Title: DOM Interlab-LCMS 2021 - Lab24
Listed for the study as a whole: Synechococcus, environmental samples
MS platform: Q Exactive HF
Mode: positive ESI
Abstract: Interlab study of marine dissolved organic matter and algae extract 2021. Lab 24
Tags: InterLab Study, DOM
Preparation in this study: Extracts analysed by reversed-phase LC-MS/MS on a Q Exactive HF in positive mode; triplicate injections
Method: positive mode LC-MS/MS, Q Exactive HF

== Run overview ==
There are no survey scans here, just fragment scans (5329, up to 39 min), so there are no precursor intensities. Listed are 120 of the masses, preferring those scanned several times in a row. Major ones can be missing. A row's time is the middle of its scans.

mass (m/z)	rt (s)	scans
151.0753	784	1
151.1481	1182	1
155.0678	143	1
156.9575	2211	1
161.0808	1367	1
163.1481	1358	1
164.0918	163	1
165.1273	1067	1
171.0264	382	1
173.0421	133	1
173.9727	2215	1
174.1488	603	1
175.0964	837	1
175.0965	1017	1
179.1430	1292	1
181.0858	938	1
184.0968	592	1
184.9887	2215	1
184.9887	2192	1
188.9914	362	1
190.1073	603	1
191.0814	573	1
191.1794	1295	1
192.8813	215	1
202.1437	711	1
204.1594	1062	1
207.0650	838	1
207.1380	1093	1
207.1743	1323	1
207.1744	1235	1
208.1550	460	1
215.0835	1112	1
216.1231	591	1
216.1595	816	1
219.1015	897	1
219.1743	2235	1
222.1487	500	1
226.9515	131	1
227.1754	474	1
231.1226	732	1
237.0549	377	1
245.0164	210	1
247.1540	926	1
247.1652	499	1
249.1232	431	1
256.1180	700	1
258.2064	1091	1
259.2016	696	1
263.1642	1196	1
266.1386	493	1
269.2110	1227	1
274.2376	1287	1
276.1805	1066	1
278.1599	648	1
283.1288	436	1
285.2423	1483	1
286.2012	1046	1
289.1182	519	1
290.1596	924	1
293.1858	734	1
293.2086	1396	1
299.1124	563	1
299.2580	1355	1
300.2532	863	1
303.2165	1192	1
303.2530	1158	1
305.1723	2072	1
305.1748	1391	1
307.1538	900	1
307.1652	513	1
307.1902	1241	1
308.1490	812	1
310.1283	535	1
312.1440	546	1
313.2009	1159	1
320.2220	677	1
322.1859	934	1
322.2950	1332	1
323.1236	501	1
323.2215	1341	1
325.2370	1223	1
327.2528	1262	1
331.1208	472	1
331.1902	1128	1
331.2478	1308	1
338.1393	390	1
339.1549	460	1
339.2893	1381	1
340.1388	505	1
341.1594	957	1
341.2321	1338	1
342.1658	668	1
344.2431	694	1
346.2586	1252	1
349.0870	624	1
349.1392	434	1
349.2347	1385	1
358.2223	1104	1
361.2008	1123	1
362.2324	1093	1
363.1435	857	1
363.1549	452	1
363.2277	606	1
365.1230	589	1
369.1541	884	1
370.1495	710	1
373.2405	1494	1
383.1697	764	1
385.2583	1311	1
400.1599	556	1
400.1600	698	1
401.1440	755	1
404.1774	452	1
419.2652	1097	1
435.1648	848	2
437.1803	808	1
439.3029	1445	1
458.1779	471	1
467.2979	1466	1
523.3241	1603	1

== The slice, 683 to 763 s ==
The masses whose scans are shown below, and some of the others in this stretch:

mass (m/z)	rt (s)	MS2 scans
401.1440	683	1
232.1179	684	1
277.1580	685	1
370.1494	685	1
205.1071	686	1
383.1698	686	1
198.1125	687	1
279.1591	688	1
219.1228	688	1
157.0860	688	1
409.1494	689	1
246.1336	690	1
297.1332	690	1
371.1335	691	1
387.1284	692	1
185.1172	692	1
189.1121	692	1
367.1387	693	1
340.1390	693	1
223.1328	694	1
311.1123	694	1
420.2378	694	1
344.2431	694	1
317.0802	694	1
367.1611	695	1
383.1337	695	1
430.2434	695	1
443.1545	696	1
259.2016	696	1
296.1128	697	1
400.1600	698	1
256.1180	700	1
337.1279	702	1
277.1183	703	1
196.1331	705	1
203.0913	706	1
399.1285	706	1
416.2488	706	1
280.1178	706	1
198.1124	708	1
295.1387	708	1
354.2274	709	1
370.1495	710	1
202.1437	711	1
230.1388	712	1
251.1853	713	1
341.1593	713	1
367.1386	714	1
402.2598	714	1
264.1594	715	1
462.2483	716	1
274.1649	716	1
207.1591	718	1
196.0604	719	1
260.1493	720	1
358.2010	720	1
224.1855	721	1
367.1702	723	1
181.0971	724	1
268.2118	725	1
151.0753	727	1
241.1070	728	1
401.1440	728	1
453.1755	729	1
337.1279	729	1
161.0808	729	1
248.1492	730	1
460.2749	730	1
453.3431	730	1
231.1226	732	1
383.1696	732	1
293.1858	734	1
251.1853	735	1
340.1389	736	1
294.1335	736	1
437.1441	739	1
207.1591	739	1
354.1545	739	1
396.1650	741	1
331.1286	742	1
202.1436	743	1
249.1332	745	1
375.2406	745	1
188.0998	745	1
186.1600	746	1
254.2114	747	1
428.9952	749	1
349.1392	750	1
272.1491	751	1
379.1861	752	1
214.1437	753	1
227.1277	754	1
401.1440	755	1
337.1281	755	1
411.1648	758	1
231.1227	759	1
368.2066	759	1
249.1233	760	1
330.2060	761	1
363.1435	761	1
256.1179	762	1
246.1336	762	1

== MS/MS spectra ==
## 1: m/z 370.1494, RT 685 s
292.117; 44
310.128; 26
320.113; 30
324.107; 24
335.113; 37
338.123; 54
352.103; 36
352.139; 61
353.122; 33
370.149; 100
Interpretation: The ion is C17H24NO8+.
Peaks: 292.117: C15H18NO5+ (C2H6O3 lost); 310.128: C15H20NO6+ (C2H4O2 lost); 320.113: C16H18NO6+; 324.107: C15H18NO7+ (C2H6O lost); 335.113: C17H19O7+ (H2O + NH3 lost); 338.123: C16H20NO7+ (CH4O lost); 352.139: C17H22NO7+ (H2O lost); 370.149: C17H24NO8+ (precursor)

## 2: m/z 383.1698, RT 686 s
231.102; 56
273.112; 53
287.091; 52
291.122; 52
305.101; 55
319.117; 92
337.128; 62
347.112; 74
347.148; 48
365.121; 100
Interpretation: Ion C19H27O8+, likely [M+H]+ of C19H26O8; structure open.

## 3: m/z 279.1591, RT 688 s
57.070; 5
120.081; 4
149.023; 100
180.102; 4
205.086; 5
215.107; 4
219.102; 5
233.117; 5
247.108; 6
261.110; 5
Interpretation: Tentatively Dibutyl phthalate, CCCCOC(=O)c1ccccc1C(=O)OCCCC or a related isomer (C16H22O4, [M+H]+). Likely class: Benzene and substituted derivatives.
Peaks: 57.070: C4H9+; 149.023: C8H5O3+ (C8H18O lost); 205.086: C12H13O3+ (C4H10O lost); 219.102: C13H15O3+ (C3H8O lost); 233.117: C14H17O3+ (C2H6O lost)

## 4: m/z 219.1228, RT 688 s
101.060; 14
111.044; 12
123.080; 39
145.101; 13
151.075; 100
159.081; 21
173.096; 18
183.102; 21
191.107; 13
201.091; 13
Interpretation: Losses from the precursor: 2 H2O to 183.102. Small ions: 101.060 C5H9O2+. Formula candidates: C10H19O5+, score 0.17.

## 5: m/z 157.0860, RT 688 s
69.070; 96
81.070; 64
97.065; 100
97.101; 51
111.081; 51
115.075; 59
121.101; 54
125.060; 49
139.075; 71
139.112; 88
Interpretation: Ion C8H13O3+, likely [M+H]+ of C8H12O3; structure open.
Peaks: 69.070: C5H9+ (C3H4O3 lost); 81.070: C6H9+ (C2H4O3 lost); 97.065: C6H9O+ (C2H4O2 lost); 111.081: C7H11O+ (CH2O2 lost); 115.075: C6H11O2+ (C2H2O lost); 125.060: C7H9O2+ (CH4O lost); 139.075: C8H11O2+ (H2O lost)

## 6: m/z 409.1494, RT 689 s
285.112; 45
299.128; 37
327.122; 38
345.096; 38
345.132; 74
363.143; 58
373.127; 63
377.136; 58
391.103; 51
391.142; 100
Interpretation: Losses from the precursor: CH2O2 to 363.143, CH2O2 + H2O to 345.132.

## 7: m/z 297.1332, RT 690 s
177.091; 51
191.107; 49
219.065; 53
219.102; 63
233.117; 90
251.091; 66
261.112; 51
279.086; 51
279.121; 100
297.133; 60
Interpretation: Ion C15H21O6+, likely [M+H]+ of C15H20O6; structure open.
Peaks: 177.091: C11H13O2+ (C4H8O4 lost); 191.107: C12H15O2+ (C3H6O4 lost); 219.065: C12H11O4+; 219.102: C13H15O3+ (C2H6O3 lost); 233.117: C14H17O3+ (CH2O2 + H2O lost); 251.091: C13H15O5+ (C2H6O lost); 261.112: C15H17O4+ (2 H2O lost); 297.133: C15H21O6+ (precursor)

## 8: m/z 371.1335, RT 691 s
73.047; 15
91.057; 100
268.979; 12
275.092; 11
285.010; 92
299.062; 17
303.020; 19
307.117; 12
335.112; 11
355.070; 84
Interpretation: Likely siloxane background ion.

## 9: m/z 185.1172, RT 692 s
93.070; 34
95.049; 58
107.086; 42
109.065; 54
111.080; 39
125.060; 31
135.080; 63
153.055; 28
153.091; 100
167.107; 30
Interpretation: Tentatively the lipid FA 9:2;O methyl ester (C10H16O3, [M+H]+).
Peaks: 93.070: C7H9+ (C3H8O3 lost); 95.049: C6H7O+ (C4H10O2 lost); 107.086: C8H11+ (C2H6O3 lost); 109.065: C7H9O+ (C3H8O2 lost); 111.080: C7H11O+ (C3H6O2 lost); 125.060: C7H9O2+ (C3H8O lost); 135.080: C9H11O+; 153.091: C9H13O2+ (CH4O lost); 167.107: C10H15O2+ (H2O lost)

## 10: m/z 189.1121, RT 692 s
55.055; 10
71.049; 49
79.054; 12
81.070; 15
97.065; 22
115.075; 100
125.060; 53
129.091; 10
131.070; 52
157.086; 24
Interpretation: Ion C9H17O4+, likely [M+H]+ of C9H16O4; structure open.
Peaks: 55.055: C4H7+ (C5H10O4 lost); 71.049: C4H7O+ (C5H10O3 lost); 79.054: C6H7+; 81.070: C6H9+ (C3H8O4 lost); 97.065: C6H9O+ (C3H8O3 lost); 115.075: C6H11O2+ (C3H6O2 lost); 125.060: C7H9O2+; 129.091: C7H13O2+ (C2H4O2 lost); 131.070: C6H11O3+ (C3H6O lost); 157.086: C8H13O3+ (CH4O lost)

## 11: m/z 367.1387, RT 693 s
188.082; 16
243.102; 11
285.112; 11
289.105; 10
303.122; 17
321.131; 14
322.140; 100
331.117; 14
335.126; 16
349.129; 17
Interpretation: Ion C18H23O8+, likely [M+H]+ of C18H22O8; structure open.

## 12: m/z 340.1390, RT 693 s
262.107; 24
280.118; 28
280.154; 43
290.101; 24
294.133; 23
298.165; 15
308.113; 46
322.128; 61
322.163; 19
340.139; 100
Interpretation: Ion C16H22NO7+, likely [M+H]+ of C16H21NO7; structure open.
Peaks: 280.118: C14H18NO5+ (C2H4O2 lost); 308.113: C15H18NO6+ (CH4O lost); 322.128: C16H20NO6+ (H2O lost); 340.139: C16H22NO7+ (precursor)

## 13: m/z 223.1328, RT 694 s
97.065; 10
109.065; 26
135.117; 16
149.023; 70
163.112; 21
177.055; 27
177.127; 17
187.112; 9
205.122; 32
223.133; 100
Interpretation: Ion C13H19O3+, likely [M+H]+ of C13H18O3; structure open.
Peaks: 97.065: C6H9O+ (C7H10O2 lost); 109.065: C7H9O+ (C6H10O2 lost); 135.117: C10H15+ (C3H4O3 lost); 163.112: C11H15O+ (C2H4O2 lost); 177.127: C12H17O+ (CH2O2 lost); 187.112: C13H15O+ (2 H2O lost); 205.122: C13H17O2+ (H2O lost); 223.133: C13H19O3+ (precursor)

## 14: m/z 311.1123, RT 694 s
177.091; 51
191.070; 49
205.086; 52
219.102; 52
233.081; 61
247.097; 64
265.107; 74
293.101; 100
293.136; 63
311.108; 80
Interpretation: Losses from the precursor: H2O to 293.101, CH2O2 to 265.107, CH2O2 + H2O to 247.097.

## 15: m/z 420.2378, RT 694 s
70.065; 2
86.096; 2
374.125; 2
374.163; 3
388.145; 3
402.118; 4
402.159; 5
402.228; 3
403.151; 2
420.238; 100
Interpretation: Losses from the precursor: H2O to 402.228. Small ions: 86.096 C5H12N+, 70.065 C4H8N+. Often a marker: 86.096 (leucine or isoleucine immonium), 70.065 (proline immonium); isomers are possible.

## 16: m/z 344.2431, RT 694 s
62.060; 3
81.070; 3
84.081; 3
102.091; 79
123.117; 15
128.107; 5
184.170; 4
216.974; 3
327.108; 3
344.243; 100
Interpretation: Ion C18H34NO5+, likely [M+H]+ of C18H33NO5; structure open. Likely class: Fatty Acyls.
Candidates for C18H33NO5 [M+H]+, with the chance of each: CCCOC(=O)CCC(=O)OC1CC(C)(C)N(CCO)C(C)(C)C1 (in silico) 7%; CC(C)OC(=O)CCC(=O)OC1CC(C)(C)N(CCO)C(C)(C)C1 (in silico) 4%; something else 89%
Peaks: 102.091: C5H12NO+; 123.117: C9H15+; 128.107: C7H14NO+; 184.170: C11H22NO+ (C7H12O4 lost); 344.243: C18H34NO5+ (precursor)

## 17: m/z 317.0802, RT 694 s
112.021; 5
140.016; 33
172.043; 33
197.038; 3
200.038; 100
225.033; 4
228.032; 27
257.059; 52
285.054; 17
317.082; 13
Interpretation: Ion C12H17N2O6S+, likely [M+H]+ of C12H16N2O6S; structure open. Likely class: Carboxylic acids and derivatives.
Candidates for C12H16N2O6S [M+H]+, with the chance of each: COC(=O)CNC(=O)C1CSC2(C(=O)OC)CCC(=O)N12 (in silico) 11%; something else 89%
Peaks: 112.021: C5H6NS+; 140.016: C6H6NOS+ (C6H11NO5 lost); 172.043: C7H10NO2S+ (C5H7NO4 lost); 200.038: C8H10NO3S+ (C4H7NO3 lost); 228.032: C9H10NO4S+ (C3H7NO2 lost); 257.059: C10H13N2O4S+ (C2H4O2 lost); 285.054: C11H13N2O5S+ (CH4O lost); 317.082: C12H17N2O6S+ (precursor)

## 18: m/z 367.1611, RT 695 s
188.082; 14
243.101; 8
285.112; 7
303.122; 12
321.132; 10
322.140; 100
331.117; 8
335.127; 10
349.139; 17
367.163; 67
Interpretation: Losses from the precursor: CH3NO to 322.140. Formula candidates: C16H23N4O6+, score 0.14.

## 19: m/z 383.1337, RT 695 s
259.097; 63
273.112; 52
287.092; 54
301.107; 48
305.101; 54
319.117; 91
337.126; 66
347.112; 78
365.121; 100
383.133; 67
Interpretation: Ion C18H23O9+, likely [M+H]+ of C18H22O9; structure open.
Peaks: 259.097: C15H15O4+ (C3H8O5 lost); 273.112: C16H17O4+ (C2H6O5 lost); 287.092: C16H15O5+; 301.107: C17H17O5+; 319.117: C17H19O6+ (CH2O2 + H2O lost); 347.112: C18H19O7+ (2 H2O lost); 383.133: C18H23O9+ (precursor)

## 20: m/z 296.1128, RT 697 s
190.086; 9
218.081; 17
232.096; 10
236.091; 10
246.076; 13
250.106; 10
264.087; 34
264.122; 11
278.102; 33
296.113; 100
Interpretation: The ion is C14H18NO6+.
Peaks: 190.086: C11H12NO2+ (C3H6O4 lost); 218.081: C12H12NO3+ (C2H6O3 lost); 232.096: C13H14NO3+ (CH2O2 + H2O lost); 236.091: C12H14NO4+ (C2H4O2 lost); 246.076: C13H12NO4+; 264.087: C13H14NO5+ (CH4O lost); 278.102: C14H16NO5+ (H2O lost); 296.113: C14H18NO6+ (precursor)

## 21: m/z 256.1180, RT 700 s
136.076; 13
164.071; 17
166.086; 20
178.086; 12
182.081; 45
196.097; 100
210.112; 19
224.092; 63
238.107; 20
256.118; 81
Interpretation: Ion C12H18NO5+, likely [M+H]+ of C12H17NO5; structure open.
Peaks: 136.076: C8H10NO+ (C4H8O4 lost); 164.071: C9H10NO2+ (C3H8O3 lost); 166.086: C9H12NO2+ (C3H6O3 lost); 178.086: C10H12NO2+ (C2H6O3 lost); 182.081: C9H12NO3+ (C3H6O2 lost); 196.097: C10H14NO3+ (C2H4O2 lost); 210.112: C11H16NO3+ (CH2O2 lost); 224.092: C11H14NO4+ (CH4O lost); 238.107: C12H16NO4+ (H2O lost); 256.118: C12H18NO5+ (precursor)

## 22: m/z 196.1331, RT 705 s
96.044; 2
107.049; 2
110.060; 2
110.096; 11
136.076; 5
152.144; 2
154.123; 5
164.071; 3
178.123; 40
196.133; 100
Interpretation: The ion is C11H18NO2+.
Peaks: 107.049: C7H7O+ (C4H11NO lost); 110.060: C6H8NO+ (C5H10O lost); 110.096: C7H12N+ (C4H6O2 lost); 136.076: C8H10NO+ (C3H8O lost); 152.144: C10H18N+ (CO2 lost); 154.123: C9H16NO+ (C2H2O lost); 178.123: C11H16NO+ (H2O lost); 196.133: C11H18NO2+ (precursor)

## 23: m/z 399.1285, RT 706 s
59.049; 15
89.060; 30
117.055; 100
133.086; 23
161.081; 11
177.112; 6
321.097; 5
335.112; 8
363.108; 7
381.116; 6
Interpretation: The ion is C18H23O10+.
Peaks: 59.049: C3H7O+; 89.060: C4H9O2+; 117.055: C5H9O3+; 133.086: C6H13O3+; 161.081: C7H13O4+; 177.112: C8H17O4+; 321.097: C16H17O7+ (C2H6O3 lost); 335.112: C17H19O7+ (CH2O2 + H2O lost); 363.108: C18H19O8+ (2 H2O lost)

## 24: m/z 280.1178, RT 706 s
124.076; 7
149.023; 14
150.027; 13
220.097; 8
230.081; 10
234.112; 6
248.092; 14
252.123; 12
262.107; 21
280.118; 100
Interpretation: Ion formula probably C14H18NO5+. The call may need more than this one scan.
Peaks: 124.076: C7H10NO+ (C7H8O4 lost); 149.023: C8H5O3+ (C6H13NO2 lost); 220.097: C12H14NO3+ (C2H4O2 lost); 230.081: C13H12NO3+; 248.092: C13H14NO4+ (CH4O lost); 252.123: C13H18NO4+ (CO lost); 262.107: C14H16NO4+ (H2O lost); 280.118: C14H18NO5+ (precursor)

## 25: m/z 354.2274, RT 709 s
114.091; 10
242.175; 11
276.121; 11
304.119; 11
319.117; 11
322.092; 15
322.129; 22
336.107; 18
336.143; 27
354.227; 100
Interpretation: Ion formula probably C19H32NO5+.

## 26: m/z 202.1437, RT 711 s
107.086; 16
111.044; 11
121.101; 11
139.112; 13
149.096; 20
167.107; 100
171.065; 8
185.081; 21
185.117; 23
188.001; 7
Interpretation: Level 3: related to the [M+NH4]+ ion of gamma-Decalactone, CCCCCCC1CCC(=O)O1, with +O -H2 (+13.9793 Da). Ion C10H20NO3+, neutral C10H16O3. The scaffold is a hypothesis.
Peaks: 107.086: C8H11+; 111.044: C6H7O2+; 149.096: C10H13O+ (2 H2O + NH3 lost); 167.107: C10H15O2+ (H2O + NH3 lost); 185.117: C10H17O3+ (NH3 lost)

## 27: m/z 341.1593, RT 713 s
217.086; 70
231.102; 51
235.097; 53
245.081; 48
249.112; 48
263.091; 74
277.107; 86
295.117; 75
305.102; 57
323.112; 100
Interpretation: Ion C17H25O7+, likely [M+H]+ of C17H24O7; structure open.
Peaks: 231.102: C14H15O3+; 235.097: C13H15O4+ (C4H10O3 lost); 245.081: C14H13O4+; 249.112: C14H17O4+ (C3H8O3 lost); 263.091: C14H15O5+; 277.107: C15H17O5+; 295.117: C15H19O6+ (C2H6O lost)

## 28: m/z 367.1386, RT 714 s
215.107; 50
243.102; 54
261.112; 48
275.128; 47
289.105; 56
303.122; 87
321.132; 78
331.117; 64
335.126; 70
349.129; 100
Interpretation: Ion C18H23O8+, likely [M+H]+ of C18H22O8; structure open.
Peaks: 215.107: C14H15O2+ (C4H8O6 lost); 243.102: C15H15O3+ (C3H8O5 lost); 261.112: C15H17O4+ (C3H6O4 lost); 275.128: C16H19O4+ (C2H4O4 lost); 303.122: C17H19O5+ (CH2O2 + H2O lost); 349.129: C18H21O7+ (H2O lost)

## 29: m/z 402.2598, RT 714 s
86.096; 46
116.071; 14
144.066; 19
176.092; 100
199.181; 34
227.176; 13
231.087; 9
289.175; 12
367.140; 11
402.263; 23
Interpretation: Ion C19H36N3O6+, likely [M+H]+ of C19H35N3O6; structure open. Likely class: Polypeptides.
Peaks: 86.096: C5H12N+; 116.071: C5H10NO2+; 144.066: C6H10NO3+; 176.092: C7H14NO4+; 199.181: C11H23N2O+; 227.176: C12H23N2O2+ (C7H13NO4 lost); 231.087: C10H15O6+ (C9H21N3 lost); 289.175: C13H25N2O5+ (C6H11NO lost); 402.263: C19H36N3O6+ (precursor)

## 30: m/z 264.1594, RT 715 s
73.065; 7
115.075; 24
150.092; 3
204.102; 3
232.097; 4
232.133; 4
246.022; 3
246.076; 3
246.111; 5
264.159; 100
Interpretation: The ion is C15H22NO3+.
Peaks: 73.065: C4H9O+ (C11H13NO2 lost); 115.075: C6H11O2+ (C9H11NO lost); 150.092: C9H12NO+ (C6H10O2 lost); 204.102: C12H14NO2+ (C3H8O lost); 232.133: C14H18NO2+ (CH4O lost); 264.159: C15H22NO3+ (precursor)

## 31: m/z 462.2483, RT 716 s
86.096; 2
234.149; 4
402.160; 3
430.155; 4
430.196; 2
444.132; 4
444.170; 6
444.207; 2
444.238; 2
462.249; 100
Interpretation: Losses from the precursor: H2O to 444.238. Small ions: 86.096 C5H12N+. Often a marker: 86.096 (leucine or isoleucine immonium); isomers are possible.

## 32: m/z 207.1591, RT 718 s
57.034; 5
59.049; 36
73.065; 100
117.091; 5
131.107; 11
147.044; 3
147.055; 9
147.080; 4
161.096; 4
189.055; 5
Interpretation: Ion C10H23O4+, likely [M+H]+ of C10H22O4; structure open. Likely class: Organooxygen compounds.
Candidates for C10H22O4 [M+H]+, with the chance of each: COCC(C)OCC(C)OCC(C)O 44%; 2-[2-(2-methoxypropoxy)propoxy]propan-1-ol, COC(C)COC(C)COC(C)CO 4%; something else 52%
Peaks: 57.034: C3H5O+; 59.049: C3H7O+ (C7H16O3 lost); 73.065: C4H9O+ (C6H14O3 lost); 117.091: C6H13O2+ (C4H10O2 lost); 131.107: C7H15O2+ (C3H8O2 lost)

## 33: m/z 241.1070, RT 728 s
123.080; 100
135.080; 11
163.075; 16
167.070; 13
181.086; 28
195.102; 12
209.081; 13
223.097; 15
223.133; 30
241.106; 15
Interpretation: Ion C12H17O5+, likely [M+H]+ of C12H16O5; structure open.
Peaks: 123.080: C8H11O+ (C4H6O4 lost); 135.080: C9H11O+ (C3H6O4 lost); 163.075: C10H11O2+ (C2H6O3 lost); 167.070: C9H11O3+ (C3H6O2 lost); 181.086: C10H13O3+ (C2H4O2 lost); 195.102: C11H15O3+ (CH2O2 lost); 209.081: C11H13O4+ (CH4O lost); 223.097: C12H15O4+ (H2O lost); 241.106: C12H17O5+ (precursor)

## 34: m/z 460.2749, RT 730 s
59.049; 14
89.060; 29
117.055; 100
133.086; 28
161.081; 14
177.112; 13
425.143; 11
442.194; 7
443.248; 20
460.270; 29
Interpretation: Likely COC(=O)COCCOCCOCCOCCOCCOCCOCCOCCO (C19H38O11, [M+NH4]+). Likely class: Carboxylic acids and derivatives.
Candidates for C19H38O11 [M+NH4]+, with the chance of each: COC(=O)COCCOCCOCCOCCOCCOCCOCCOCCO 70%; O=C(O)CCOCCOCCOCCOCCOCCOCCOCCOCCO 5%; something else 25%
Peaks: 59.049: C3H7O+; 89.060: C4H9O2+ (piece *CCOCCO); 117.055: C5H9O3+; 133.086: C6H13O3+ (piece *CCOCCOCCO); 161.081: C7H13O4+; 177.112: C8H17O4+ (piece *CCOCCOCCOCCO); 443.248: C19H39O11+ (NH3 lost); 460.270: C19H42NO11+ (precursor)

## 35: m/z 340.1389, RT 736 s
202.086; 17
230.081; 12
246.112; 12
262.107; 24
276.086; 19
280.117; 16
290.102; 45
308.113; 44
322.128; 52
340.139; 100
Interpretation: Ion C16H22NO7+, likely [M+H]+ of C16H21NO7; structure open.
Peaks: 202.086: C12H12NO2+ (C4H10O5 lost); 230.081: C13H12NO3+; 246.112: C14H16NO3+ (C2H6O4 lost); 280.117: C14H18NO5+ (C2H4O2 lost); 290.102: C15H16NO5+; 308.113: C15H18NO6+ (CH4O lost); 322.128: C16H20NO6+ (H2O lost); 340.139: C16H22NO7+ (precursor)

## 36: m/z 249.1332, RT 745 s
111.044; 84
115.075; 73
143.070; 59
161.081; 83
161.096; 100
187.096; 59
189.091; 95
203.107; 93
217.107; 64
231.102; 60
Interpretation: Losses from the precursor: CH4O to 217.107. Small ions: 161.081 C7H13O4+, 143.070 C7H11O3+, 115.075 C6H11O2+.

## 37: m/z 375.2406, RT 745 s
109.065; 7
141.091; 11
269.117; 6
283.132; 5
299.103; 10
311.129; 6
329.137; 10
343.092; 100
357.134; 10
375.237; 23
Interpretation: Probably not a sample metabolite as such: calcium adduct ion, CaC16H37N3O4+.

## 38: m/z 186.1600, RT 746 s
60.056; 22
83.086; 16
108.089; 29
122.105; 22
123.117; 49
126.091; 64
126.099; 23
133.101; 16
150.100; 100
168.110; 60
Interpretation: Small ions: 126.091 C7H12NO+, 83.086 C6H11+.

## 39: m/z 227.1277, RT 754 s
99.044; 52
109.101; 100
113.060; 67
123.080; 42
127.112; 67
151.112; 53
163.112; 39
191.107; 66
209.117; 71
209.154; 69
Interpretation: Ion C12H19O4+, likely [M+H]+ of C12H18O4; structure open.
Candidates for C12H18O4 [M+H]+, with the chance of each: [(2E,6E)-8-acetyloxyocta-2,6-dienyl] acetate, CC(=O)OCC=CCCC=CCOC(C)=O 6%; 3,7-Dimethyl-2E,6E-decadien-1,10-dioic acid, CC(=CC(=O)O)CCC=C(C)CCC(=O)O 4%; something else 90%
Peaks: 99.044: C5H7O2+ (C7H12O2 lost); 109.101: C8H13+ (C4H6O4 lost); 113.060: C6H9O2+ (C6H10O2 lost); 123.080: C8H11O+ (C4H8O3 lost); 127.112: C8H15O+ (C4H4O3 lost); 151.112: C10H15O+ (C2H4O3 lost); 163.112: C11H15O+ (CH2O2 + H2O lost); 191.107: C12H15O2+ (2 H2O lost); 209.117: C12H17O3+ (H2O lost)

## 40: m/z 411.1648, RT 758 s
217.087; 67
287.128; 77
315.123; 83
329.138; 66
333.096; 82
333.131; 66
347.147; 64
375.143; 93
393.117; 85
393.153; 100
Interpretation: Ion C20H27O9+, likely [M+H]+ of C20H26O9; structure open.
Peaks: 217.087: C13H13O3+ (C7H14O6 lost); 287.128: C17H19O4+ (C3H8O5 lost); 315.123: C18H19O5+; 329.138: C19H21O5+; 333.096: C17H17O7+; 375.143: C20H23O7+ (2 H2O lost)

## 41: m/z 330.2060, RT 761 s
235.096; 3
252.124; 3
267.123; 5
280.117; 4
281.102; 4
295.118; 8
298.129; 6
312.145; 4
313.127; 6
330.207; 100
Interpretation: Unknown.

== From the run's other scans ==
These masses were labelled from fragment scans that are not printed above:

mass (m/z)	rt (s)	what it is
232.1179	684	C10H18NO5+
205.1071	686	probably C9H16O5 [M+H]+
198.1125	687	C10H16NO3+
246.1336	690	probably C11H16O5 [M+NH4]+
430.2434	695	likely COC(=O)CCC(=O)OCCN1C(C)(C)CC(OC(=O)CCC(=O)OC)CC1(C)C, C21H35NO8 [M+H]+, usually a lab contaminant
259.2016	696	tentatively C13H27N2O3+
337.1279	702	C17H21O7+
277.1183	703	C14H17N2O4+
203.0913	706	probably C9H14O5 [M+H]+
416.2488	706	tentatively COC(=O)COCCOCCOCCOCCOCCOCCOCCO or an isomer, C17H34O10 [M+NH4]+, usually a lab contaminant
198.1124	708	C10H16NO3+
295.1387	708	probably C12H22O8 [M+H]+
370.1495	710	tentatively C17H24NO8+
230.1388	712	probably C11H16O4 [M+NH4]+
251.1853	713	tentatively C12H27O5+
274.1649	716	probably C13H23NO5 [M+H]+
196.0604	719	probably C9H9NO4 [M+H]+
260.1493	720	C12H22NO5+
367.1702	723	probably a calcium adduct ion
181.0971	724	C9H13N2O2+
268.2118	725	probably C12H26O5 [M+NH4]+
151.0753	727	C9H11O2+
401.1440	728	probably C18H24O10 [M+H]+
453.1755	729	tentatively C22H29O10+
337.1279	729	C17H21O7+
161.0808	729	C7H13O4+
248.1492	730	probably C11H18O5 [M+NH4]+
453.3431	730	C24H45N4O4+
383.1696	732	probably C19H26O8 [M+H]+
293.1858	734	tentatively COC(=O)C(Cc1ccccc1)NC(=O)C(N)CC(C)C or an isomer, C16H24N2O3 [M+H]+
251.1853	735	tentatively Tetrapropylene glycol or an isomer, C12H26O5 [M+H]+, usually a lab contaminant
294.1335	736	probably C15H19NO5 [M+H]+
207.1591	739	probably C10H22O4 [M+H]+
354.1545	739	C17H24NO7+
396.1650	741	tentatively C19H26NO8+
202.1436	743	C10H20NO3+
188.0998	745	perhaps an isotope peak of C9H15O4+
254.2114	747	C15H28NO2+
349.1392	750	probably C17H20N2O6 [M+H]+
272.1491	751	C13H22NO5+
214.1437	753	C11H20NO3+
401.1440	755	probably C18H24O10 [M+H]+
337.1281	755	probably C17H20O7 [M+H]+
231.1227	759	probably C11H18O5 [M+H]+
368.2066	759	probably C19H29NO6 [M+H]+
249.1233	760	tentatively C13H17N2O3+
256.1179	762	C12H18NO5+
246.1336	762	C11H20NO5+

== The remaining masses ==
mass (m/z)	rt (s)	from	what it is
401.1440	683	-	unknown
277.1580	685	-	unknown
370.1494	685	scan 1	C17H24NO8+
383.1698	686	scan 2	probably C19H26O8 [M+H]+
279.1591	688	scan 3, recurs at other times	tentatively Dibutyl phthalate or an isomer, C16H22O4 [M+H]+, usually a lab contaminant (perhaps background, or a peak's tail)
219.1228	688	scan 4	unknown
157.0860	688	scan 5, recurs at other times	probably C8H12O3 [M+H]+ (perhaps background, or a peak's tail)
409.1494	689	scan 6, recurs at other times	unknown (perhaps background, or a peak's tail)
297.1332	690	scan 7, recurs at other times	probably C15H20O6 [M+H]+ (perhaps background, or a peak's tail)
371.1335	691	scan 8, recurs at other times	probably a siloxane background ion (perhaps background, or a peak's tail)
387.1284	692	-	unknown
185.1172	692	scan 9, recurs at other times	tentatively FA 9:2;O methyl ester, C10H16O3 [M+H]+ (perhaps background, or a peak's tail)
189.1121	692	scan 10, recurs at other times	probably C9H16O4 [M+H]+ (perhaps background, or a peak's tail)
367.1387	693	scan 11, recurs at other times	probably C18H22O8 [M+H]+ (perhaps background, or a peak's tail)
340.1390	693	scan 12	probably C16H21NO7 [M+H]+
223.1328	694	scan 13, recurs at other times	probably C13H18O3 [M+H]+ (perhaps background, or a peak's tail)
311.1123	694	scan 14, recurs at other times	unknown (perhaps background, or a peak's tail)
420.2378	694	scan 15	unknown
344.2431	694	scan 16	probably C18H33NO5 [M+H]+
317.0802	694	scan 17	probably C12H16N2O6S [M+H]+
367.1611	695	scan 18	unknown
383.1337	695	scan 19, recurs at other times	probably C18H22O9 [M+H]+ (perhaps background, or a peak's tail)
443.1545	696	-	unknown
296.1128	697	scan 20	C14H18NO6+
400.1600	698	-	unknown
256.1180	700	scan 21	probably C12H17NO5 [M+H]+
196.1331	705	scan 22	C11H18NO2+
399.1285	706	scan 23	C18H23O10+
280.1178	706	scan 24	tentatively C14H18NO5+
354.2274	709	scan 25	tentatively C19H32NO5+
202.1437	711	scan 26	probably C10H16O3 [M+NH4]+
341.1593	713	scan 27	probably C17H24O7 [M+H]+
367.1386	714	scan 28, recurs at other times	probably C18H22O8 [M+H]+ (perhaps background, or a peak's tail)
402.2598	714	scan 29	probably C19H35N3O6 [M+H]+
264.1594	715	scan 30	C15H22NO3+
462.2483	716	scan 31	unknown
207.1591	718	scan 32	probably C10H22O4 [M+H]+
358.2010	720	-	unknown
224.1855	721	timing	probably [M+NH4]+ of the molecule that gives 207.1591 (C10H22O4)
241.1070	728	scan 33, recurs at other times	probably C12H16O5 [M+H]+ (perhaps background, or a peak's tail)
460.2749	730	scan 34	likely COC(=O)COCCOCCOCCOCCOCCOCCOCCOCCO, C19H38O11 [M+NH4]+, usually a lab contaminant
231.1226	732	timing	probably [M+H]+ of the molecule that gives 248.1492 (C11H18O5)
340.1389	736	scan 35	probably C16H21NO7 [M+H]+
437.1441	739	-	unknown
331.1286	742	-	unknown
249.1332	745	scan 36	unknown
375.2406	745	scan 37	probably a calcium adduct ion
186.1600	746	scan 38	unknown
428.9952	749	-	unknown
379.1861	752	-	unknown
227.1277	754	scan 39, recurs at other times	probably C12H18O4 [M+H]+ (perhaps background, or a peak's tail)
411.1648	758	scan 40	probably C20H26O9 [M+H]+
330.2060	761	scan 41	unknown
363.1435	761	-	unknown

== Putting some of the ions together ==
- At 718 s, 2 masses probably come from one molecule, C10H22O4: 207.1591 [M+H]+ and 224.1855 [M+NH4]+.
- At 730 s, 2 masses probably come from one molecule, C11H18O5: 248.1492 [M+NH4]+ and 231.1226 [M+H]+.